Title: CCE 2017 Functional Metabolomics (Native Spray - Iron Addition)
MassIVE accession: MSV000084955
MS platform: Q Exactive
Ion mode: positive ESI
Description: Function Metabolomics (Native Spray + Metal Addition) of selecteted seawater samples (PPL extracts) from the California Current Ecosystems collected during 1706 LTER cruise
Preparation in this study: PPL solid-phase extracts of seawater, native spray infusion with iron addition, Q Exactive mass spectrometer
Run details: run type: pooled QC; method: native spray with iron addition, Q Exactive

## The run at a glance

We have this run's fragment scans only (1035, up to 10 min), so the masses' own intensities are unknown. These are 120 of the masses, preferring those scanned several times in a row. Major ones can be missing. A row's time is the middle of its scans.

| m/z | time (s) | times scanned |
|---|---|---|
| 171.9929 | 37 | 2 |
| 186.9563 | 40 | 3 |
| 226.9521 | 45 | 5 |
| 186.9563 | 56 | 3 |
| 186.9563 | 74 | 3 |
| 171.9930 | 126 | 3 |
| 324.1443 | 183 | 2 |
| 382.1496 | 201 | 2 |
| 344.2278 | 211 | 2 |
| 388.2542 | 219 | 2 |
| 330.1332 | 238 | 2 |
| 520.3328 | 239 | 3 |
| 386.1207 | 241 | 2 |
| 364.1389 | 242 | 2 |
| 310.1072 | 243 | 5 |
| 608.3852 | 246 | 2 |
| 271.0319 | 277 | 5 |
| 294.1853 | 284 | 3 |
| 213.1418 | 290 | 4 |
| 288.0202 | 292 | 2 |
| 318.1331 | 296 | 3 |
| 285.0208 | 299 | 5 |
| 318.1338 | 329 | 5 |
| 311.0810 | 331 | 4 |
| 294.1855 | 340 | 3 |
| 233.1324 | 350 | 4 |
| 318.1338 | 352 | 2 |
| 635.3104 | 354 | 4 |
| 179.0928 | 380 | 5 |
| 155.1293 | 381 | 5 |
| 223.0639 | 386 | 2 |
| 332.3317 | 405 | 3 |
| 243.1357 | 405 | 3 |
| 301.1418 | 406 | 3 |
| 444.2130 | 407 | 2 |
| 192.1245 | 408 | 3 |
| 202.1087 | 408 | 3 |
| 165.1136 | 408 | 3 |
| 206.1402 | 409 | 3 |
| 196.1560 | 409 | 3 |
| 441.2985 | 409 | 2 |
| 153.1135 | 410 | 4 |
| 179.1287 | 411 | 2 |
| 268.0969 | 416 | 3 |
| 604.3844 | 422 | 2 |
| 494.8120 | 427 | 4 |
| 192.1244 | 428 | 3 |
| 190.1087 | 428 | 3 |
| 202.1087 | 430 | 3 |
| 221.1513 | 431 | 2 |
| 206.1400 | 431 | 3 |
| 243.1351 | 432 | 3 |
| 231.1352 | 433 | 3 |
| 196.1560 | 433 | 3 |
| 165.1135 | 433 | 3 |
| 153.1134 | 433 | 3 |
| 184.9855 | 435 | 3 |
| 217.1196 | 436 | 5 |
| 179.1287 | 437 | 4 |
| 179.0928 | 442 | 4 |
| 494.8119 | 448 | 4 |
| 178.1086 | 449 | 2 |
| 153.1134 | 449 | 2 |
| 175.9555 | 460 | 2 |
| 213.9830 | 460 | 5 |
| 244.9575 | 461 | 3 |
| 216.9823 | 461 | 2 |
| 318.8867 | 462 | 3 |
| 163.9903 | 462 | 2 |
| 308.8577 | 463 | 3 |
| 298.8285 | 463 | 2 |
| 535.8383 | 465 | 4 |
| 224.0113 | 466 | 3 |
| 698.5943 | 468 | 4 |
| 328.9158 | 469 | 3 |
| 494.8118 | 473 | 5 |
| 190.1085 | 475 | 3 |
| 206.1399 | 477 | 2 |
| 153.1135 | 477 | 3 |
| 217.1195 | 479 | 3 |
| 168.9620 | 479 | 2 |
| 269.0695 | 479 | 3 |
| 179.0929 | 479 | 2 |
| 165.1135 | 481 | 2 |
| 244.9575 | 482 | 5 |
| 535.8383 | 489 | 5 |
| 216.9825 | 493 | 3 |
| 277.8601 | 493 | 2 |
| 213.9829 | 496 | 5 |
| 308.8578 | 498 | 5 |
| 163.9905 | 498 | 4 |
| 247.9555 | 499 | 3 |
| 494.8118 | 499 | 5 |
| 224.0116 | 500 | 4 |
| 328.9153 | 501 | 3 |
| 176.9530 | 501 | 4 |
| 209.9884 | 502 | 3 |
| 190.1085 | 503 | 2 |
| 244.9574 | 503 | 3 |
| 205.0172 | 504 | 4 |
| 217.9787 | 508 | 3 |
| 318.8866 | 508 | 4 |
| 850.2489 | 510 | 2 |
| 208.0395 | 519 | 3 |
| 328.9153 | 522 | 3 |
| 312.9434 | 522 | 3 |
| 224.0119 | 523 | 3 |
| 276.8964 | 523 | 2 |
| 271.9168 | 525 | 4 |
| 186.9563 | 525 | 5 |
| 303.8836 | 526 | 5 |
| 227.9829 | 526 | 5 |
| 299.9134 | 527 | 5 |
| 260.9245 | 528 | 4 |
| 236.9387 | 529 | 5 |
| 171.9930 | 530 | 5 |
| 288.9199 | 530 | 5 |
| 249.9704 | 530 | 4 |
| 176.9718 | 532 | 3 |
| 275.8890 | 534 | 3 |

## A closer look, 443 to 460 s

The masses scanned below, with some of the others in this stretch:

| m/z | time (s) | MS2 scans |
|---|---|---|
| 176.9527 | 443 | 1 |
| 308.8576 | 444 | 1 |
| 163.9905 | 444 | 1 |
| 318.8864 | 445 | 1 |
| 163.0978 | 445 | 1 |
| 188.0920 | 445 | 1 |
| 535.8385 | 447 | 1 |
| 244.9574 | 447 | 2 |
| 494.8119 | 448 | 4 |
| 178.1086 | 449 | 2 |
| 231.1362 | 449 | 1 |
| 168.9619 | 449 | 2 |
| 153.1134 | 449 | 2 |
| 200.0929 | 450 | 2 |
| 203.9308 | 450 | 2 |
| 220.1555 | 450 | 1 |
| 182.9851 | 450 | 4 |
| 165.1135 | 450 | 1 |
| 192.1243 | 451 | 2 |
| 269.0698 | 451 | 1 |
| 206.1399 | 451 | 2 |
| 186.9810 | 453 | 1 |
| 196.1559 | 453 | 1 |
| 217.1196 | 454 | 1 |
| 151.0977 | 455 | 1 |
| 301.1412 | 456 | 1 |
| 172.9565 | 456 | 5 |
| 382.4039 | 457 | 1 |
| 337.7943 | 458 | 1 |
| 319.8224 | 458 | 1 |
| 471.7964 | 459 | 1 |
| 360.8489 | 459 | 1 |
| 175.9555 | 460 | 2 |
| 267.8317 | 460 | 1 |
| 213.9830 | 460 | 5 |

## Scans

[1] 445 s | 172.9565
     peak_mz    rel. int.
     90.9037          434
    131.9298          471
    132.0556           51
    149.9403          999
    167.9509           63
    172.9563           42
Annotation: Likely inorganic or metal-containing ion.

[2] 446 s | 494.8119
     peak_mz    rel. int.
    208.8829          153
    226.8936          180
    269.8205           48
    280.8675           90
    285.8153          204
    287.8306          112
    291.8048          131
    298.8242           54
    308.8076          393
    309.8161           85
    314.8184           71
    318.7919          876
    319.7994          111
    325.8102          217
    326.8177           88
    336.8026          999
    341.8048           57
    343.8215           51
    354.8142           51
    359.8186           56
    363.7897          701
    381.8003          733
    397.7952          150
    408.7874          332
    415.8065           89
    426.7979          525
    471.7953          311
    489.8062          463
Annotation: Likely inorganic or metal-containing ion.

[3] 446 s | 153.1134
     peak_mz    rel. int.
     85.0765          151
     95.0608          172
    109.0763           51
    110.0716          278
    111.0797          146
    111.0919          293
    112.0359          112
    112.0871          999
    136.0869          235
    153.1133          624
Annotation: Composition C7H13N4+; not identified further. A better scan would help confirm this.
Annotated peaks:
  85.0765: C4H9N2+ loss of C3H4N2
  95.0608: C5H7N2+ loss of C2H6N2
  109.0763: C6H9N2+ loss of CH4N2
  110.0716: C5H8N3+ loss of C2H5N
  111.0919: C6H11N2+ loss of CH2N2
  112.0871: C5H10N3+ loss of C2H3N
  136.0869: C7H10N3+ loss of NH3
  153.1133: precursor

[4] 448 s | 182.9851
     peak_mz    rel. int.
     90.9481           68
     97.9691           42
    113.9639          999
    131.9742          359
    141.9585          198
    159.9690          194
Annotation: Likely inorganic or metal-containing ion.

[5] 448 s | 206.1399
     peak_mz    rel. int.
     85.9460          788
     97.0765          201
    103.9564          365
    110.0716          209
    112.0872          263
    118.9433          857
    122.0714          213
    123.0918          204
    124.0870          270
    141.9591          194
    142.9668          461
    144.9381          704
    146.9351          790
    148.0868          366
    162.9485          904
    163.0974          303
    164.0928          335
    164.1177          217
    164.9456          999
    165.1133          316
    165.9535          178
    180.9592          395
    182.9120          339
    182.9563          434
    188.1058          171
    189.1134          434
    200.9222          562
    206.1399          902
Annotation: Composition C10H16N5+; not identified further. A better scan would help confirm this. Much of the strong signal is not assigned to this ion.

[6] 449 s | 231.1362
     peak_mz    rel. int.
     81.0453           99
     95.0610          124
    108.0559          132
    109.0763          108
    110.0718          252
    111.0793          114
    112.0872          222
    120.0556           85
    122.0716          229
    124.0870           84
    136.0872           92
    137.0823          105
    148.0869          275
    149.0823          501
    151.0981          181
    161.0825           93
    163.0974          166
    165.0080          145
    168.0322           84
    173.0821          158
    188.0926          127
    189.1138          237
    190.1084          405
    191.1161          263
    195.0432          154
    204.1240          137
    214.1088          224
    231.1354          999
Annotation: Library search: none. No formula scored well. Neutral losses: NH3 to 214.1088. Fragments with one fitting formula: 173.0821 C9H9N4+, 161.0825 C8H9N4+, 151.0981 C7H11N4+, 149.0823 C7H9N4+, 148.0869 C8H10N3+, 137.0823 C6H9N4+, 136.0872 C7H10N3+, 124.0870 C6H10N3+, 122.0716 C6H8N3+, 120.0556 C6H6N3+, 112.0872 C5H10N3+, 110.0718 C5H8N3+, 109.0763 C6H9N2+, 108.0559 C5H6N3+, 81.0453 C4H5N2+. Possible markers: 110.0718 (histidine immonium).

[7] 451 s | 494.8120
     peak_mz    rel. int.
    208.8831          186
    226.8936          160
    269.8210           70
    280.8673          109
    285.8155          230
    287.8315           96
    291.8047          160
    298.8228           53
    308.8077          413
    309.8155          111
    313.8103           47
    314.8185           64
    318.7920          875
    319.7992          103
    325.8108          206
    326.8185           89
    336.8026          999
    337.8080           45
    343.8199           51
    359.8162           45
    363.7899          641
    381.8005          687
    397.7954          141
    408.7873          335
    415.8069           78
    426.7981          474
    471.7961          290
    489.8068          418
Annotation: Likely inorganic or metal-containing ion.

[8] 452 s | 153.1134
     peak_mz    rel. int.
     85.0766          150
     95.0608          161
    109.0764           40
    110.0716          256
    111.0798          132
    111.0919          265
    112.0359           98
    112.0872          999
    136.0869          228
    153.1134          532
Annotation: Composition C7H13N4+; not identified further.
Annotated peaks:
  85.0766: C4H9N2+ loss of C3H4N2
  95.0608: C5H7N2+ loss of C2H6N2
  109.0764: C6H9N2+ loss of CH4N2
  110.0716: C5H8N3+ loss of C2H5N
  111.0919: C6H11N2+ loss of CH2N2
  112.0872: C5H10N3+ loss of C2H3N
  136.0869: C7H10N3+ loss of NH3
  153.1134: precursor

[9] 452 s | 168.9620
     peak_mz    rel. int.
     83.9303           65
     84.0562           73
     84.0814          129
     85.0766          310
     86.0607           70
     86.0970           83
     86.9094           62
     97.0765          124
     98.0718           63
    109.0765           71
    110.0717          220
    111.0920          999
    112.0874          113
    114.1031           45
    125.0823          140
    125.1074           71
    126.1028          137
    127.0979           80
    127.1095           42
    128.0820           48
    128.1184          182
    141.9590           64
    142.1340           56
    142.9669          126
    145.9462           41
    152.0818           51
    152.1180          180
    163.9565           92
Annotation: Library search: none. No formula scored well.

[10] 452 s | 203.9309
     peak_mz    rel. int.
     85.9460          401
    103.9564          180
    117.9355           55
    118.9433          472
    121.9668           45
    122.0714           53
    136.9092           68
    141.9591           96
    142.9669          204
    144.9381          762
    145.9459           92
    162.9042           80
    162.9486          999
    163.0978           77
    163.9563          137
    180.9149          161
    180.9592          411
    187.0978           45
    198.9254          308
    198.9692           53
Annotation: Likely inorganic or metal-containing ion.

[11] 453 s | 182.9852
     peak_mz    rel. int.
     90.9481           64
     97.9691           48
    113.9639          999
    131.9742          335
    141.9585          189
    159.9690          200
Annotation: Likely inorganic or metal-containing ion.

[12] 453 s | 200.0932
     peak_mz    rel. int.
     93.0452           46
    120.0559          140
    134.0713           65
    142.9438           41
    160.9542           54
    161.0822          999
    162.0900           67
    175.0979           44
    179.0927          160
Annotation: Best ion formula, uncertain: C10H10N5+. This ion alone may not settle the call.
Annotated peaks:
  93.0452: C5H5N2+ loss of C5H5N3
  120.0559: C6H6N3+ loss of C4H4N2
  134.0713: C7H8N3+ loss of C3H2N2
  161.0822: C8H9N4+ loss of C2HN

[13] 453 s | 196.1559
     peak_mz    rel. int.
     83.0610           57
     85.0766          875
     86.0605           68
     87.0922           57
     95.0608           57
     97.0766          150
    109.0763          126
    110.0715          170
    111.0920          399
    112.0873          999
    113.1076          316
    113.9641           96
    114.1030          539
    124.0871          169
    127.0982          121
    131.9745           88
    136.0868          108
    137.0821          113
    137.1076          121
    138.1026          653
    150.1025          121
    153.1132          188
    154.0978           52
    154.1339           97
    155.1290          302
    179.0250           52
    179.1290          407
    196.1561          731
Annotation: Composition C9H18N5+; not identified further.
Annotated peaks:
  83.0610: C4H7N2+ loss of C5H11N3
  85.0766: C4H9N2+ loss of C5H9N3
  87.0922: C4H11N2+ loss of C5H7N3
  95.0608: C5H7N2+ loss of C4H11N3
  97.0766: C5H9N2+ loss of C4H9N3
  109.0763: C6H9N2+ loss of C3H9N3
  110.0715: C5H8N3+ loss of C4H10N2
  111.0920: C6H11N2+ loss of C3H7N3
  112.0873: C5H10N3+ loss of C4H8N2
  113.1076: C6H13N2+ loss of C3H5N3
  114.1030: C5H12N3+ loss of C4H6N2
  124.0871: C6H10N3+ loss of C3H8N2
  127.0982: C5H11N4+ loss of C4H7N
  136.0868: C7H10N3+ loss of C2H8N2
  137.0821: C6H9N4+ loss of C3H9N
  137.1076: C8H13N2+ loss of CH5N3
  138.1026: C7H12N3+ loss of C2H6N2
  150.1025: C8H12N3+ loss of CH6N2
  153.1132: C7H13N4+ loss of C2H5N
  154.1339: C8H16N3+ loss of CH2N2
  155.1290: C7H15N4+ loss of C2H3N
  179.1290: C9H15N4+ loss of NH3
  196.1561: precursor

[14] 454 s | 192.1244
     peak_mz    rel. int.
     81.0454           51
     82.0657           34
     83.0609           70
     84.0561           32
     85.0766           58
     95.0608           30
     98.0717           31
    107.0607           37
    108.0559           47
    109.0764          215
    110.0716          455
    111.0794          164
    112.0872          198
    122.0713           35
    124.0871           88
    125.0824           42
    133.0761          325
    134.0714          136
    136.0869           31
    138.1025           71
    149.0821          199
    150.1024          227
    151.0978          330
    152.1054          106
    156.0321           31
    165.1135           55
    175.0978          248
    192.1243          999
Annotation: Composition C9H14N5+; not identified further.
Annotated peaks:
  81.0454: C4H5N2+ loss of C5H9N3
  82.0657: C5H8N+ loss of C4H6N4
  83.0609: C4H7N2+ loss of C5H7N3
  84.0561: C3H6N3+ loss of C6H8N2
  85.0766: C4H9N2+ loss of C5H5N3
  95.0608: C5H7N2+ loss of C4H7N3
  98.0717: C4H8N3+ loss of C5H6N2
  107.0607: C6H7N2+ loss of C3H7N3
  108.0559: C5H6N3+ loss of C4H8N2
  109.0764: C6H9N2+ loss of C3H5N3
  110.0716: C5H8N3+ loss of C4H6N2
  112.0872: C5H10N3+ loss of C4H4N2
  122.0713: C6H8N3+ loss of C3H6N2
  124.0871: C6H10N3+ loss of C3H4N2
  125.0824: C5H9N4+ loss of C4H5N
  133.0761: C8H9N2+ loss of CH5N3
  134.0714: C7H8N3+ loss of C2H6N2
  136.0869: C7H10N3+ loss of C2H4N2
  138.1025: C7H12N3+ loss of C2H2N2
  149.0821: C7H9N4+ loss of C2H5N
  150.1024: C8H12N3+ loss of CH2N2
  151.0978: C7H11N4+ loss of C2H3N
  152.1054: C7H12N4+•
  165.1135: C8H13N4+ loss of HCN
  175.0978: C9H11N4+ loss of NH3
  192.1243: precursor

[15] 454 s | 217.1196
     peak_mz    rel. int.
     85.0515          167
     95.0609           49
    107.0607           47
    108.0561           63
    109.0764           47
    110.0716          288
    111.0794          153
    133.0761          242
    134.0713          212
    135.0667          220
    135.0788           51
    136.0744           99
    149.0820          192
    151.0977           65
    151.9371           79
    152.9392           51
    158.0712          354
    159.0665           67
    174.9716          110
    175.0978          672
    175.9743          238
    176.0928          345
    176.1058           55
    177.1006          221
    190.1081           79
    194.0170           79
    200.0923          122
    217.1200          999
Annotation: Best ion formula, uncertain: C10H13N6+.
Annotated peaks:
  95.0609: C5H7N2+ loss of C5H6N4
  107.0607: C6H7N2+ loss of C4H6N4
  108.0561: C5H6N3+ loss of C5H7N3
  109.0764: C6H9N2+ loss of C4H4N4
  110.0716: C5H8N3+ loss of C5H5N3
  133.0761: C8H9N2+ loss of C2H4N4
  134.0713: C7H8N3+ loss of C3H5N3
  135.0667: C6H7N4+ loss of C4H6N2
  136.0744: C6H8N4+•
  149.0820: C7H9N4+ loss of C3H4N2
  151.0977: C7H11N4+ loss of C3H2N2
  158.0712: C9H8N3+ loss of CH5N3
  159.0665: C8H7N4+ loss of C2H6N2
  175.0978: C9H11N4+ loss of CH2N2
  176.0928: C8H10N5+ loss of C2H3N
  177.1006: C8H11N5+•
  190.1081: C9H12N5+ loss of HCN
  217.1200: precursor

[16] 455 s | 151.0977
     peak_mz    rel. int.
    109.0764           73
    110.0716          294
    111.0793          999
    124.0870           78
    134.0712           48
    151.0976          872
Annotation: Composition C7H11N4+; not identified further.
Annotated peaks:
  109.0764: C6H9N2+ loss of CH2N2
  110.0716: C5H8N3+ loss of C2H3N
  124.0870: C6H10N3+ loss of HCN
  134.0712: C7H8N3+ loss of NH3
  151.0976: precursor

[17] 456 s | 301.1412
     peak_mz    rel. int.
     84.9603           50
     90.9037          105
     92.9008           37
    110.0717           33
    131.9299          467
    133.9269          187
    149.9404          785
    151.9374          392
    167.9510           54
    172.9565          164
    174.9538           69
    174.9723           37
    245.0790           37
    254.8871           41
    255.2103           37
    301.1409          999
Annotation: Best ion formula, uncertain: C16H22NaO4+. The call may need more than this one scan. Much of the strong signal is not assigned to this ion.

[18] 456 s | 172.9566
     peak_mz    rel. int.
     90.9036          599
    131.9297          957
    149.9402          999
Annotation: Likely inorganic or metal-containing ion.

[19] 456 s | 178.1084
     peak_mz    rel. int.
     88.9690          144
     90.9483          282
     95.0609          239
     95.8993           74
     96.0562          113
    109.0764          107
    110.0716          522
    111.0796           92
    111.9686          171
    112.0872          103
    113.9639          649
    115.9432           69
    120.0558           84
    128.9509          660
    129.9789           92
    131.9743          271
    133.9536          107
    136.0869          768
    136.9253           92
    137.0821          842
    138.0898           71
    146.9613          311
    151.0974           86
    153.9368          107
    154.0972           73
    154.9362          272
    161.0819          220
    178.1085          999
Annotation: Composition C8H12N5+; not identified further.
Annotated peaks:
  95.0609: C5H7N2+ loss of C3H5N3
  96.0562: C4H6N3+ loss of C4H6N2
  109.0764: C6H9N2+ loss of C2H3N3
  110.0716: C5H8N3+ loss of C3H4N2
  112.0872: C5H10N3+ loss of C3H2N2
  120.0558: C6H6N3+ loss of C2H6N2
  136.0869: C7H10N3+ loss of CH2N2
  137.0821: C6H9N4+ loss of C2H3N
  151.0974: C7H11N4+ loss of HCN
  161.0819: C8H9N4+ loss of NH3
  178.1085: precursor

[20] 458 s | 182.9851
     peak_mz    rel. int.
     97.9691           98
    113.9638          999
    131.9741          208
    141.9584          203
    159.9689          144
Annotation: Likely inorganic or metal-containing ion.

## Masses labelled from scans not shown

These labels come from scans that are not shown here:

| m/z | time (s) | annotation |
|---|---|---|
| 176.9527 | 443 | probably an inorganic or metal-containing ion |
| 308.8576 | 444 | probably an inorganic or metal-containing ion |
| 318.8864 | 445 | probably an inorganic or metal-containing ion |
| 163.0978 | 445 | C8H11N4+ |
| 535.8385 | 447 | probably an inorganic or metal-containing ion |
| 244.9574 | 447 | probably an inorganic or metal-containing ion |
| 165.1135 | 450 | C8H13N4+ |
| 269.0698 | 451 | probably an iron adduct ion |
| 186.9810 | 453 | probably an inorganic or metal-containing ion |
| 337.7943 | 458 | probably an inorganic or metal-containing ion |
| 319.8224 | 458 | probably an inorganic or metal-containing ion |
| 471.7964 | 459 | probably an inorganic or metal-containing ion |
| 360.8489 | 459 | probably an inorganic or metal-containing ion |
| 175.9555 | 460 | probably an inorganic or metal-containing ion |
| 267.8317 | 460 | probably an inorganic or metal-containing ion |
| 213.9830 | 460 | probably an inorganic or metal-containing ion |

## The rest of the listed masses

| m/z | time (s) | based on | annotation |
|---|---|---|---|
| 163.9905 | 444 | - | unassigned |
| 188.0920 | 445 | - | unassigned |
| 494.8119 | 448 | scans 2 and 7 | probably an inorganic or metal-containing ion |
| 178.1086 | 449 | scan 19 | C8H12N5+ |
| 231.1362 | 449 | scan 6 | unassigned |
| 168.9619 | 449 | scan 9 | unassigned |
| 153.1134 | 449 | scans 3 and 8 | probably C7H13N4+ |
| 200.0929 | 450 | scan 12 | tentatively C10H10N5+ |
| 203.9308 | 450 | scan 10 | probably an inorganic or metal-containing ion |
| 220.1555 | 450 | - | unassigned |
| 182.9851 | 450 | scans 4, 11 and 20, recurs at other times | probably an inorganic or metal-containing ion (perhaps background, or a peak's tail) |
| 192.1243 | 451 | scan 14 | C9H14N5+ |
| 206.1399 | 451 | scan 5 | probably C10H16N5+ (the spectrum may be mixed) |
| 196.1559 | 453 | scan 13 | C9H18N5+ |
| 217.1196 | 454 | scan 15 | tentatively C10H13N6+ |
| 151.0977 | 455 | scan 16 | C7H11N4+ |
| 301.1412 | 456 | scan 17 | tentatively C16H22NaO4+ (the spectrum may be mixed) |
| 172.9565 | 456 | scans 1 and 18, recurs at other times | probably an inorganic or metal-containing ion (perhaps background, or a peak's tail) |
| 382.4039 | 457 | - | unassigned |